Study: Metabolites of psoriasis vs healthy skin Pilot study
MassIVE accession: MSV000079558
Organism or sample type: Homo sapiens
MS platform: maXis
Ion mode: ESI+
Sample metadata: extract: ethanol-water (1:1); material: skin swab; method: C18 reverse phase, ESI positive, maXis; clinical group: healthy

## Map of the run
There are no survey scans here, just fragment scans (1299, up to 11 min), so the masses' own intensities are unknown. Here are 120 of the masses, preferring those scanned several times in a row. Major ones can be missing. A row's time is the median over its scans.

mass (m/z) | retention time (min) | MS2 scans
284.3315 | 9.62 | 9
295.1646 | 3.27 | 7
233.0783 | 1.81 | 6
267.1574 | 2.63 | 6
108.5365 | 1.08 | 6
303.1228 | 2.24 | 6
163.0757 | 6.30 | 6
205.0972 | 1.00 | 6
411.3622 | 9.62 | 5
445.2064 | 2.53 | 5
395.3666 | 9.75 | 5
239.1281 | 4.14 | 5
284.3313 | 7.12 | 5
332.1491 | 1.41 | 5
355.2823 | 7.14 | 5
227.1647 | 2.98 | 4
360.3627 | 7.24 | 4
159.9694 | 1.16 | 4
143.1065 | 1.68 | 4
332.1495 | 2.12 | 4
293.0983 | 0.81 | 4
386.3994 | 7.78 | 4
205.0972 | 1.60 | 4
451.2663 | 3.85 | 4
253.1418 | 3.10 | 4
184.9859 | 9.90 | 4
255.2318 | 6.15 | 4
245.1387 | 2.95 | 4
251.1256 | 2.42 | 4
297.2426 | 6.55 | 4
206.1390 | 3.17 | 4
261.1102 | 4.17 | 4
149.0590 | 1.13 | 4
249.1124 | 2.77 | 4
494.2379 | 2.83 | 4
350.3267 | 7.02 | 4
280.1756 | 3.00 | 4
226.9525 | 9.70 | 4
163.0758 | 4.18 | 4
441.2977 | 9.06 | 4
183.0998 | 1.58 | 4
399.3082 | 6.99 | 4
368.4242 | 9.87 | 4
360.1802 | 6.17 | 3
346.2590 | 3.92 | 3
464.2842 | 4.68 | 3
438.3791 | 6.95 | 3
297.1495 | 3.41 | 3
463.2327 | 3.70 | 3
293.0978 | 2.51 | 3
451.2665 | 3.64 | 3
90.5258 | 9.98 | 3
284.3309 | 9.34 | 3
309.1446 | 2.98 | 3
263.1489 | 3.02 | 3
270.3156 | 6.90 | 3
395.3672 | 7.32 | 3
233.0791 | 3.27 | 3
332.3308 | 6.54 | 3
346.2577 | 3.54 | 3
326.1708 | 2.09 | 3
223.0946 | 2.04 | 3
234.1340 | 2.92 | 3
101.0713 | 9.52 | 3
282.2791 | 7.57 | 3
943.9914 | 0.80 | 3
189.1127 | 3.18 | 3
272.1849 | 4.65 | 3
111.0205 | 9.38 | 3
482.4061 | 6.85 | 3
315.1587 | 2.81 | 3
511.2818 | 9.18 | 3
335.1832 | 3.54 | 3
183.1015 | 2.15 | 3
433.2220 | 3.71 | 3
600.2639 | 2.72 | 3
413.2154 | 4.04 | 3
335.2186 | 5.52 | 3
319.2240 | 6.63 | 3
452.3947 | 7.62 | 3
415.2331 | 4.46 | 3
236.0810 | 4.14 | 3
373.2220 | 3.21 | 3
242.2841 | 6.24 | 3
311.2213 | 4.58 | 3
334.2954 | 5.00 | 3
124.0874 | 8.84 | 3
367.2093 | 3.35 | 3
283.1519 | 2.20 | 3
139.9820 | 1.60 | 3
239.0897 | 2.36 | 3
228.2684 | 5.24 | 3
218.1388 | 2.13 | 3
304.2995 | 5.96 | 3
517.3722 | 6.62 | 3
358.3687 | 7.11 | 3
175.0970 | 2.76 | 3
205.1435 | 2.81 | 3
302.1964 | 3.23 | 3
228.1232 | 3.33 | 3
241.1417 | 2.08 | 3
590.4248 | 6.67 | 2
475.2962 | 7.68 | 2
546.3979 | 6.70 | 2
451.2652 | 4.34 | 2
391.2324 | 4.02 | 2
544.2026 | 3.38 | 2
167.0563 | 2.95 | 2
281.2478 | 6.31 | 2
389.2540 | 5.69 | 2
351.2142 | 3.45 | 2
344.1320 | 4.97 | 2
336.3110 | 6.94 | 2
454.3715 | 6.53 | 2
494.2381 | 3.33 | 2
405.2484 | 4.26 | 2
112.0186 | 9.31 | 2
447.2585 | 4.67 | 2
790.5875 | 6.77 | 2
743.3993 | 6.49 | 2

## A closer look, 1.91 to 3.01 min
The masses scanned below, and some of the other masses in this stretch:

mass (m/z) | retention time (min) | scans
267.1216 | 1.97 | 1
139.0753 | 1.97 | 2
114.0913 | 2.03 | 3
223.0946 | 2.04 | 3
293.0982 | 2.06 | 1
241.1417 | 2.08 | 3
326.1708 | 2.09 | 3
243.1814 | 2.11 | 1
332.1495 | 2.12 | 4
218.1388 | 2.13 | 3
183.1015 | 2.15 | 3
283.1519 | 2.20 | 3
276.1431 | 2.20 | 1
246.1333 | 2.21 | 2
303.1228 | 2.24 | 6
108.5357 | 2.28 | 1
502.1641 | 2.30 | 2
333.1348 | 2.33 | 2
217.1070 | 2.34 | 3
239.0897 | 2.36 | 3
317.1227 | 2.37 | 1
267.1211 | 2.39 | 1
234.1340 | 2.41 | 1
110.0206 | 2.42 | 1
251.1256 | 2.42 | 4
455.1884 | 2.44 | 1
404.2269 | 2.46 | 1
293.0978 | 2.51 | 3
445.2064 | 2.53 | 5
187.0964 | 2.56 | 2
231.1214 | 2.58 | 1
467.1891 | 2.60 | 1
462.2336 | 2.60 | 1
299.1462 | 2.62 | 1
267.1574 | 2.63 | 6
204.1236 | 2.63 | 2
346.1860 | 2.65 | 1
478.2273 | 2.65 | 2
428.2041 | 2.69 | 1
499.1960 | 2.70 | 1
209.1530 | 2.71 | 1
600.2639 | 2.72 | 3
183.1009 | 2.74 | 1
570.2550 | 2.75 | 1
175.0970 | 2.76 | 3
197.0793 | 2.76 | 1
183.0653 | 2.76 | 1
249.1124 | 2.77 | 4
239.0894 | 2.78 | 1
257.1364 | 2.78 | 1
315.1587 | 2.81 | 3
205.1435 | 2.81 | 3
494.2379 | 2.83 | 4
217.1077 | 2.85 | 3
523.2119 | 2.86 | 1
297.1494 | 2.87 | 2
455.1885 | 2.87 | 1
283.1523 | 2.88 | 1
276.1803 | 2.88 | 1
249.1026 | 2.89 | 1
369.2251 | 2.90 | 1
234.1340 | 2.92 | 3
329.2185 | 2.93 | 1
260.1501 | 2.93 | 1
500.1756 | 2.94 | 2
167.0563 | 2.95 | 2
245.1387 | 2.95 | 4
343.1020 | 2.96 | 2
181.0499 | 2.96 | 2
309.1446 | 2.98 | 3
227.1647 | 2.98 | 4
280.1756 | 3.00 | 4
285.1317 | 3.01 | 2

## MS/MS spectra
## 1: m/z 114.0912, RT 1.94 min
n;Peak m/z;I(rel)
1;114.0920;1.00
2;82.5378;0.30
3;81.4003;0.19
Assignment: Best ion formula, uncertain: C6H12NO+. A better scan would help confirm this.

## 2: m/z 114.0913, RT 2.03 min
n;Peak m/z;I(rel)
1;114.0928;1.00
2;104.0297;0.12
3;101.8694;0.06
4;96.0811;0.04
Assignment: C6H12NO+; most likely C6H11NO as [M+H]+. No structure assigned.

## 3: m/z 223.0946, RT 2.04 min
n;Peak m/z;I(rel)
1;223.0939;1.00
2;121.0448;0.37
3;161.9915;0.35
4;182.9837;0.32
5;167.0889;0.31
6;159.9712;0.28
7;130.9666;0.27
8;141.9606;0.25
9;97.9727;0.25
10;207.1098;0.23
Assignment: Best ion formula, uncertain: C10H16NaO4+. This ion alone may not settle the call. Much of the strong signal is not assigned to this ion.

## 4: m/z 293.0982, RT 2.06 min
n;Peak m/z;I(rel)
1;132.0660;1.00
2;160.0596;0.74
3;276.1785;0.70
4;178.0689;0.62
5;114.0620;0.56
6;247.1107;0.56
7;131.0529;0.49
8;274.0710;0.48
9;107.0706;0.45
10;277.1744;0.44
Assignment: Small ions: 132.0660 C5H10NO3+, 107.0706 C4H11O3+. No confident formula. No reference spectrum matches.

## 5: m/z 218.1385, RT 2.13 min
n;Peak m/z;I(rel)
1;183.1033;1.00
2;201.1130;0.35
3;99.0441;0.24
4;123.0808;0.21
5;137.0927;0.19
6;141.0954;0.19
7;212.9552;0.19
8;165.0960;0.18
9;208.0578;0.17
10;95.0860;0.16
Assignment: The ion is C10H20NO4+.

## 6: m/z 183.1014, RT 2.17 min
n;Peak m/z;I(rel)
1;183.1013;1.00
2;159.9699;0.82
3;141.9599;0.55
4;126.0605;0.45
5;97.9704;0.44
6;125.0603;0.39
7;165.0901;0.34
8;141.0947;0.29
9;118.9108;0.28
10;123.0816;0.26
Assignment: Best ion formula, uncertain: C10H15O3+. Much of the strong signal is not assigned to this ion.

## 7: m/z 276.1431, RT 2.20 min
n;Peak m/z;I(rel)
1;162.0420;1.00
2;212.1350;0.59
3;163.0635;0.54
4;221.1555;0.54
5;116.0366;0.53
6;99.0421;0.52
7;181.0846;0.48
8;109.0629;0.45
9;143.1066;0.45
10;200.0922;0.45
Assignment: Small ions: 143.1066 C8H15O2+. No confident formula. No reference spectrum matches.

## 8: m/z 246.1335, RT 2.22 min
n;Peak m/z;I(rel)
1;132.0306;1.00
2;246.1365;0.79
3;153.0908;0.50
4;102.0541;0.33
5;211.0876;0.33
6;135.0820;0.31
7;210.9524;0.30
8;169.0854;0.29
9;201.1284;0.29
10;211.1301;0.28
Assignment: No confident formula. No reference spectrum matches.

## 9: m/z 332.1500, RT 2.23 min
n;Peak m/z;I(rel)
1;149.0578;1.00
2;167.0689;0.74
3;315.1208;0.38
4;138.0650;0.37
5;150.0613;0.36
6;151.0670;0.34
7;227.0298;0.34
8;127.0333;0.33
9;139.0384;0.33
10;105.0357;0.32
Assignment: Best ion formula, uncertain: C18H22NO5+. Much of the strong signal is not assigned to this ion.

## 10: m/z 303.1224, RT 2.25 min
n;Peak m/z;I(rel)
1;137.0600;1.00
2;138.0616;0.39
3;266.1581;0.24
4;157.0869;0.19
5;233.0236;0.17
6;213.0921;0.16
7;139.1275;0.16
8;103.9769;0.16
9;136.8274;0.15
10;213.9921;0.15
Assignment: The ion is C17H19O5+. A better scan would help confirm this. Much of the strong signal is not assigned to this ion.

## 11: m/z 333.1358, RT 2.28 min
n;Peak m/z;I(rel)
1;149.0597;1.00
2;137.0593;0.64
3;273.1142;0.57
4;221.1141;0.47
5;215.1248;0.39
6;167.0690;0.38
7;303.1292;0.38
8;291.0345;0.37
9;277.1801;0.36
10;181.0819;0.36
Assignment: Losses from the precursor: C2H4O2 to 273.1142. No confident formula. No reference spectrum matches.

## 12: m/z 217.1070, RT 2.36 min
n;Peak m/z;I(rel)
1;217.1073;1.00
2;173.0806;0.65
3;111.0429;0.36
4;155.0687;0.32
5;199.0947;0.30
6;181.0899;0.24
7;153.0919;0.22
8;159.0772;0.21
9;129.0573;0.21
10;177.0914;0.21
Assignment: The ion is C10H17O5+. A better scan would help confirm this.

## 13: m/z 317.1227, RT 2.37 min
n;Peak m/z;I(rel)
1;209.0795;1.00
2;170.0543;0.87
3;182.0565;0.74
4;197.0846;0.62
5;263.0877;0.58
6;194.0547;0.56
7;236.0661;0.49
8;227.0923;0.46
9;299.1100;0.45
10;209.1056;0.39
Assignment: Best ion formula, uncertain: C14H21O8+. Possibly formed in the source. Much of the strong signal is not assigned to this ion.

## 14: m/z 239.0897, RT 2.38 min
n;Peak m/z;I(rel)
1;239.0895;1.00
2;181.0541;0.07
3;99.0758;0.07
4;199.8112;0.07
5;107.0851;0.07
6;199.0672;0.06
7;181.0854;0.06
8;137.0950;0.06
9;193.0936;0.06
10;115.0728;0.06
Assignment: Best ion formula, uncertain: C10H16NaO5+. This ion alone may not settle the call.

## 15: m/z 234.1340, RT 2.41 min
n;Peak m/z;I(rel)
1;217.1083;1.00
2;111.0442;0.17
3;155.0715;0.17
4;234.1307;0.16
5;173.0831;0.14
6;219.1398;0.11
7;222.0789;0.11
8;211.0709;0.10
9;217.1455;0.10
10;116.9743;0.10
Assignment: The ion is C10H20NO5+.

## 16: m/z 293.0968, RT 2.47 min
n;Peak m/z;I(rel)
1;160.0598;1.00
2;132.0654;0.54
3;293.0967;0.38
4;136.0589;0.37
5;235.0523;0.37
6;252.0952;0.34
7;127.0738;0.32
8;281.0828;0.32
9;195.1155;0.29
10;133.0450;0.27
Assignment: Best ion formula, uncertain: C10H17N2O8+. A better scan would help confirm this.

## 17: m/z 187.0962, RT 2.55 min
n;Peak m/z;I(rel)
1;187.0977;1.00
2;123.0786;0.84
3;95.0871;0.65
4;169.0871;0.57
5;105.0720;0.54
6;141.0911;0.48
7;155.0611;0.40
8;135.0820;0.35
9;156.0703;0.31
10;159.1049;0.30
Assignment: The ion is C9H15O4+. Much of the strong signal is not assigned to this ion.

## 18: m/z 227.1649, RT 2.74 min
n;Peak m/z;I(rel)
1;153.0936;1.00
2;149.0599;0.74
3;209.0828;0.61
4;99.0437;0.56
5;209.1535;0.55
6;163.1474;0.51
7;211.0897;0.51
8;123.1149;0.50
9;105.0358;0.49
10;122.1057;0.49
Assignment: Best ion formula, uncertain: C13H23O3+. Much of the strong signal is not assigned to this ion.

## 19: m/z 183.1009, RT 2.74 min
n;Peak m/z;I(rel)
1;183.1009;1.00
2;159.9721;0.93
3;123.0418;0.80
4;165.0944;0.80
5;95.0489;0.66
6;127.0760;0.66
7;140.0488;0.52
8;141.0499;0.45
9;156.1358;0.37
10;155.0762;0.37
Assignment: Small ions: 127.0760 C7H11O2+, 95.0489 C6H7O+. No confident formula. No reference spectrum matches.

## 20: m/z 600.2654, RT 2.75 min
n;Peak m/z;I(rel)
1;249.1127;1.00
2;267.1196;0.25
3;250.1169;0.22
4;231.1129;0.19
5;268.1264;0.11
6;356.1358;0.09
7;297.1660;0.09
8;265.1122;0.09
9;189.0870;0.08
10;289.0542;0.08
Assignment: [M+NH4]+ of C28H38O13; a weak lead is Lyoniresinol 9'-glucoside, COc1cc(C2c3c(cc(OC)c(O)c3OC)CC(CO)C2COC2OC(CO)C(O)C(O)C2O)cc(OC)c1O or something close to it. Estimated probability 0.56.
Peak assignments:
  249.1127 C14H17O4+
  289.0542 C11H13O9+

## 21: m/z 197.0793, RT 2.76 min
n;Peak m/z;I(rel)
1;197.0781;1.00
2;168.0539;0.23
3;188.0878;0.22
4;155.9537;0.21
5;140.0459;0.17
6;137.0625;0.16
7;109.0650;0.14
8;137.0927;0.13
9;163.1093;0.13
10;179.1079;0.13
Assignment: Best ion formula, uncertain: C8H14NaO4+. This ion alone may not settle the call.

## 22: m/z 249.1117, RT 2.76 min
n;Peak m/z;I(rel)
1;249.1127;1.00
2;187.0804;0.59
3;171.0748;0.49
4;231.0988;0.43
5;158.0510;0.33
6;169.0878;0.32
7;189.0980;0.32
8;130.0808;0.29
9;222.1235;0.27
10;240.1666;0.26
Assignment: The ion is C14H17O4+. A better scan would help confirm this. Much of the strong signal is not assigned to this ion.

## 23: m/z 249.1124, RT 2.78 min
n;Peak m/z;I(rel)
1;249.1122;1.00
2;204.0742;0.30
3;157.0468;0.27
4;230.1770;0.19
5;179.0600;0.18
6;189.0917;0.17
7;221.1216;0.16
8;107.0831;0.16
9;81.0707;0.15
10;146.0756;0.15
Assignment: Best ion formula, uncertain: C14H17O4+. Much of the strong signal is not assigned to this ion.

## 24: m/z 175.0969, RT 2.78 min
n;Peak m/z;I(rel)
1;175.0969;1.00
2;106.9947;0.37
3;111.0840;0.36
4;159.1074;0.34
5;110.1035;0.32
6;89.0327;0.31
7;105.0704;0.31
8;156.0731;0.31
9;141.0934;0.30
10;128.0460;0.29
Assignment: The ion is C8H15O4+. A better scan would help confirm this. Much of the strong signal is not assigned to this ion.

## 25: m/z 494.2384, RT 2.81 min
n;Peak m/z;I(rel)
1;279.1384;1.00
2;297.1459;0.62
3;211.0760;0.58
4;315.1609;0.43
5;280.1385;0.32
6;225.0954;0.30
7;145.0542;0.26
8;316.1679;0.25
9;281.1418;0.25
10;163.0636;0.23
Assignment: Best ion formula, uncertain: C25H36NO9+.

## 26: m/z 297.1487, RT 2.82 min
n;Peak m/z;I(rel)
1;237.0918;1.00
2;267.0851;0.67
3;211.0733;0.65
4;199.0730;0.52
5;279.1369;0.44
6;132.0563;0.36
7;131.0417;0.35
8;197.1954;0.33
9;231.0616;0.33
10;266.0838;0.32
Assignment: Best ion formula, uncertain: C19H21O3+. Much of the strong signal is not assigned to this ion.

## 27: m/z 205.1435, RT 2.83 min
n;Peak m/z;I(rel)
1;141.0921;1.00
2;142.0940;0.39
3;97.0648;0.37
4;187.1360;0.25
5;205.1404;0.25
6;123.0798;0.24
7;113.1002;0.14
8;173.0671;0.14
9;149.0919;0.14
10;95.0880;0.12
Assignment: The ion is C10H21O4+. A better scan would help confirm this.

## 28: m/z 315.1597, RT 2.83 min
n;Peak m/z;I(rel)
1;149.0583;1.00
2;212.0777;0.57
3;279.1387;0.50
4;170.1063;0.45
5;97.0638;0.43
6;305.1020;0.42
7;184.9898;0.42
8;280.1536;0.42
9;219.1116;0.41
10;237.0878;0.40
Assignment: Best ion formula, uncertain: C19H23O4+. Much of the strong signal is not assigned to this ion.

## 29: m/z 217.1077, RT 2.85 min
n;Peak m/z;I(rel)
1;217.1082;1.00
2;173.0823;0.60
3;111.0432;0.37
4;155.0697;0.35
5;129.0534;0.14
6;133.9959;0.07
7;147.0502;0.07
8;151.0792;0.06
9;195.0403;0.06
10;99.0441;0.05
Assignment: Best ion formula, uncertain: C10H17O5+.

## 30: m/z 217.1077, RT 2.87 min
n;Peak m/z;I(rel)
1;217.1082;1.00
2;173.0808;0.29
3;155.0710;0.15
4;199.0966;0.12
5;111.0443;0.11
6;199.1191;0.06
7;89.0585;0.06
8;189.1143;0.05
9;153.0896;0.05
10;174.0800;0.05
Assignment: Best ion formula, uncertain: C10H17O5+. Estimated probability 0.78.
Peak assignments:
  111.0443 C6H7O2+
  155.0710 C8H11O3+
  173.0808 C8H13O4+
  199.0966 C10H15O4+
  217.1082 C10H17O5+ precursor

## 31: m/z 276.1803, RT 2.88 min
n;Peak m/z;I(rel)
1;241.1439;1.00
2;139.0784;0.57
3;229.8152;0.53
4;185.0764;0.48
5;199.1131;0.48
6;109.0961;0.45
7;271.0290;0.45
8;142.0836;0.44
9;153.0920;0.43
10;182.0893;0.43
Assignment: Losses from the precursor: H2O + NH3 to 241.1439. No confident formula. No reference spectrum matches.

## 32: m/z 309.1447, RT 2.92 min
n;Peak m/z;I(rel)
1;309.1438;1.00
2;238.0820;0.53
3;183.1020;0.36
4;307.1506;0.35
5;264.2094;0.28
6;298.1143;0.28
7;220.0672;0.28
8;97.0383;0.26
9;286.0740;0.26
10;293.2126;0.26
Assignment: No confident formula. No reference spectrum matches.

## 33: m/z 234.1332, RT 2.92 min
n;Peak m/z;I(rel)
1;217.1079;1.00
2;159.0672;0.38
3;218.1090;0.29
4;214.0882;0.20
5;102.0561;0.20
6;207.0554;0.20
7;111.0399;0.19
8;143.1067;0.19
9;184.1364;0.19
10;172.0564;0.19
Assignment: The ion is C10H20NO5+. A better scan would help confirm this.

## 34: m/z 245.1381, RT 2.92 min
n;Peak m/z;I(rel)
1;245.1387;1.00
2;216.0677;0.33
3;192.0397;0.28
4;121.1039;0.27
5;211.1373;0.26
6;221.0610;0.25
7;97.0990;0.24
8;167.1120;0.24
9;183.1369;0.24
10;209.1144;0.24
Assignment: The ion is C12H21O5+. A better scan would help confirm this. Much of the strong signal is not assigned to this ion.

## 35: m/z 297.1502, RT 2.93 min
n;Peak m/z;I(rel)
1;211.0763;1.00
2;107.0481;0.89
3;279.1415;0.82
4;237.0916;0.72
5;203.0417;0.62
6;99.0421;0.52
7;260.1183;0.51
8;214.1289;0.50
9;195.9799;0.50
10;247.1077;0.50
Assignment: Best ion formula, uncertain: C19H21O3+. A better scan would help confirm this. Much of the strong signal is not assigned to this ion.

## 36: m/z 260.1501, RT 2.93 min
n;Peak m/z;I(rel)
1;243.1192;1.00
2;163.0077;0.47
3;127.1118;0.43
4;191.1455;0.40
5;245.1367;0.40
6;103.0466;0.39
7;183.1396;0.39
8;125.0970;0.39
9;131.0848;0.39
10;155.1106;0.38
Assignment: Small ions: 127.1118 C8H15O+. No confident formula. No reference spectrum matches.

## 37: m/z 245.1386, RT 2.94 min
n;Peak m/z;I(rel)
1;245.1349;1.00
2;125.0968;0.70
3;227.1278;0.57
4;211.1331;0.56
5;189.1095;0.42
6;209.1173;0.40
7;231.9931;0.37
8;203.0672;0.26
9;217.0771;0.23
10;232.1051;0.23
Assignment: Losses from the precursor: H2O to 227.1278, 2 H2O to 209.1173. No confident formula. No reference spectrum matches.

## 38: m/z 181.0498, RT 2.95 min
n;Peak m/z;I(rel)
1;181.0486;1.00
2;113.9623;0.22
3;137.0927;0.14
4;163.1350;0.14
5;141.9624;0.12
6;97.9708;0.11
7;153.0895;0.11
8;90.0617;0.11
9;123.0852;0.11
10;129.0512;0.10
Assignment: The ion is C9H9O4+. A better scan would help confirm this. Much of the strong signal is not assigned to this ion.

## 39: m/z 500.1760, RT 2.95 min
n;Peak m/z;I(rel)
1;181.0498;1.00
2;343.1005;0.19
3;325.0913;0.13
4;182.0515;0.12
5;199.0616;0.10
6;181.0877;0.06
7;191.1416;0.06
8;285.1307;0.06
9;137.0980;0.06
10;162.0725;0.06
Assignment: C22H30NO12+; most likely C22H26O12 as [M+NH4]+. No structure assigned. Estimated probability 0.87.
Peak assignments:
  181.0498 C9H9O4+
  325.0913 C15H17O8+
Structure candidates for C22H26O12 [M+NH4]+, most likely first:
  4-Hydroxy-2-methoxyphenol 1-O-(6-O-syringoyl)glucoside, COc1cc(O)ccc1OC1OC(COC(=O)c2cc(OC)c(O)c(OC)c2)C(O)C(O)C1O: 0.37
  COc1cc(OC2OC(COC(=O)c3cc(OC)c(O)c(OC)c3)C(O)C(O)C2O)ccc1O: 0.15
  COc1ccc(OC2OC(COC(=O)c3cc(OC)c(O)c(OC)c3)C(O)C(O)C2O)c(O)c1: 0.06
  COc1ccc(O)c(OC)c1C(=O)OCc1cccc(O)c1OC1OC(CO)C(O)C(O)C1O: 0.04
  something else: 0.38

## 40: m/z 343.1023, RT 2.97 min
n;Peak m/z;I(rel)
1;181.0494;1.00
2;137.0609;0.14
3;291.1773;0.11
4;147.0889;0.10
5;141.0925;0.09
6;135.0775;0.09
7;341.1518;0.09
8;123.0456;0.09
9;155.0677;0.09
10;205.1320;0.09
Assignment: Best ion formula, uncertain: C15H19O9+. Estimated probability 0.59.
Peak assignments:
  181.0494 C9H9O4+

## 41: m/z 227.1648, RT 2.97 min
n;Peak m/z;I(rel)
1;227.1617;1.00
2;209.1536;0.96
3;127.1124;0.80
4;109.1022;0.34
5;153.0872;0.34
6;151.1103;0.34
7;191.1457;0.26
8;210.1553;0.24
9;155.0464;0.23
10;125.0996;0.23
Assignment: Losses from the precursor: H2O to 209.1536. Small ions: 127.1124 C8H15O+. No confident formula. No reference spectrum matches.

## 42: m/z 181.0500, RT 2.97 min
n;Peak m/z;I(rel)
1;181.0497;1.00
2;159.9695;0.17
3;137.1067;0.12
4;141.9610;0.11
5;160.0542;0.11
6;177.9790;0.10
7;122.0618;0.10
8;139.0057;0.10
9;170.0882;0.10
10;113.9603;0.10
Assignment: The ion is C9H9O4+. A better scan would help confirm this.

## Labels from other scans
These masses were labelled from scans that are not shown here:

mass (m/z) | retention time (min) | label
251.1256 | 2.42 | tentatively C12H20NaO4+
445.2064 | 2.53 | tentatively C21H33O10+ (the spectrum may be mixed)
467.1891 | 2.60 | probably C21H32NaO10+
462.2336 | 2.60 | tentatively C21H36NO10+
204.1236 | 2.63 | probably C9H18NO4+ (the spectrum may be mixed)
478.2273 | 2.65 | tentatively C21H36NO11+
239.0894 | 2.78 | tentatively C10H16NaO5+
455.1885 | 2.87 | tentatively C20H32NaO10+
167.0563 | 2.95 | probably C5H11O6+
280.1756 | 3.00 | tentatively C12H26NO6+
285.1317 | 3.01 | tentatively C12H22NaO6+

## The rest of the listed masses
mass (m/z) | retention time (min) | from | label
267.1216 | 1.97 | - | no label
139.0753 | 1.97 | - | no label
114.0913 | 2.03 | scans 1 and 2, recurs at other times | probably C6H11NO [M+H]+ (perhaps background, or a peak's tail)
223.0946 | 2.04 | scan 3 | tentatively C10H16NaO4+ (the spectrum may be mixed)
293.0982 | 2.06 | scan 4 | no label
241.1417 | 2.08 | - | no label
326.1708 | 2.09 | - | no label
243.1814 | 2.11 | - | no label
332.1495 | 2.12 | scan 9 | tentatively C18H22NO5+ (the spectrum may be mixed)
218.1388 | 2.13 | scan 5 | probably C10H20NO4+
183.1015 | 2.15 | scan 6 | tentatively C10H15O3+ (the spectrum may be mixed)
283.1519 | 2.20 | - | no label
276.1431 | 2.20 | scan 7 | no label
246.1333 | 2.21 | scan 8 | no label
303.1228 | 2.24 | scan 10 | probably C17H19O5+ (the spectrum may be mixed)
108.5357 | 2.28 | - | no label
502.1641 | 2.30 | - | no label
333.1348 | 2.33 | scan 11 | no label
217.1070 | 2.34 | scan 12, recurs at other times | probably C10H17O5+ (perhaps background, or a peak's tail)
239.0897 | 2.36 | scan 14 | tentatively C10H16NaO5+
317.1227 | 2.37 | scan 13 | tentatively C14H21O8+ (the spectrum may be mixed)
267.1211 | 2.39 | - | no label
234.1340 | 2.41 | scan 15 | probably C10H20NO5+
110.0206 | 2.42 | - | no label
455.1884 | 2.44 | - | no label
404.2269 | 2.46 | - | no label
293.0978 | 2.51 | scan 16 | tentatively C10H17N2O8+
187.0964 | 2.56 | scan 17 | probably C9H15O4+ (the spectrum may be mixed)
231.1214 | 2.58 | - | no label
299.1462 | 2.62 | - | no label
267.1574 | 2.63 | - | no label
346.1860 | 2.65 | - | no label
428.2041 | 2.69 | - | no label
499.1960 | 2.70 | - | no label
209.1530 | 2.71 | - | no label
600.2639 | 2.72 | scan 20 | tentatively Lyoniresinol 9'-glucoside or an isomer, C28H38O13 [M+NH4]+
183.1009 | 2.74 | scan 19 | no label
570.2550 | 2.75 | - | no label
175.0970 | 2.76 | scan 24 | probably C8H15O4+ (the spectrum may be mixed)
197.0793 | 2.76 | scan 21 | tentatively C8H14NaO4+
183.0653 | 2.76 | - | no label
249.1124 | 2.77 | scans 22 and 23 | probably C14H17O4+ (the spectrum may be mixed)
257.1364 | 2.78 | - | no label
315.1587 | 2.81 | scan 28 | tentatively C19H23O4+ (the spectrum may be mixed)
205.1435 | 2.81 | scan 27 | probably C10H21O4+
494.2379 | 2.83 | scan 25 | tentatively C25H36NO9+
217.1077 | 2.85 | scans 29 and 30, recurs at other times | tentatively C10H17O5+ (perhaps background, or a peak's tail)
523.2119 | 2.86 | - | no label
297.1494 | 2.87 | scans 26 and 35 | tentatively C19H21O3+ (the spectrum may be mixed)
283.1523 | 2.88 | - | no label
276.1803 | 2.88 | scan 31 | no label
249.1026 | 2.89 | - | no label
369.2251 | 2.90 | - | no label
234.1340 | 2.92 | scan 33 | probably C10H20NO5+
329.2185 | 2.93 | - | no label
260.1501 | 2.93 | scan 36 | no label
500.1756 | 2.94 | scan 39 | probably C22H26O12 [M+NH4]+
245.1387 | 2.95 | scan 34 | probably C12H21O5+ (the spectrum may be mixed)
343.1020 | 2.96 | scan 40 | tentatively C15H19O9+
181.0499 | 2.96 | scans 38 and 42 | probably C9H9O4+ (the spectrum may be mixed)
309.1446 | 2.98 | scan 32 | no label
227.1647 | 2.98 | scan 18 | tentatively C13H23O3+ (the spectrum may be mixed)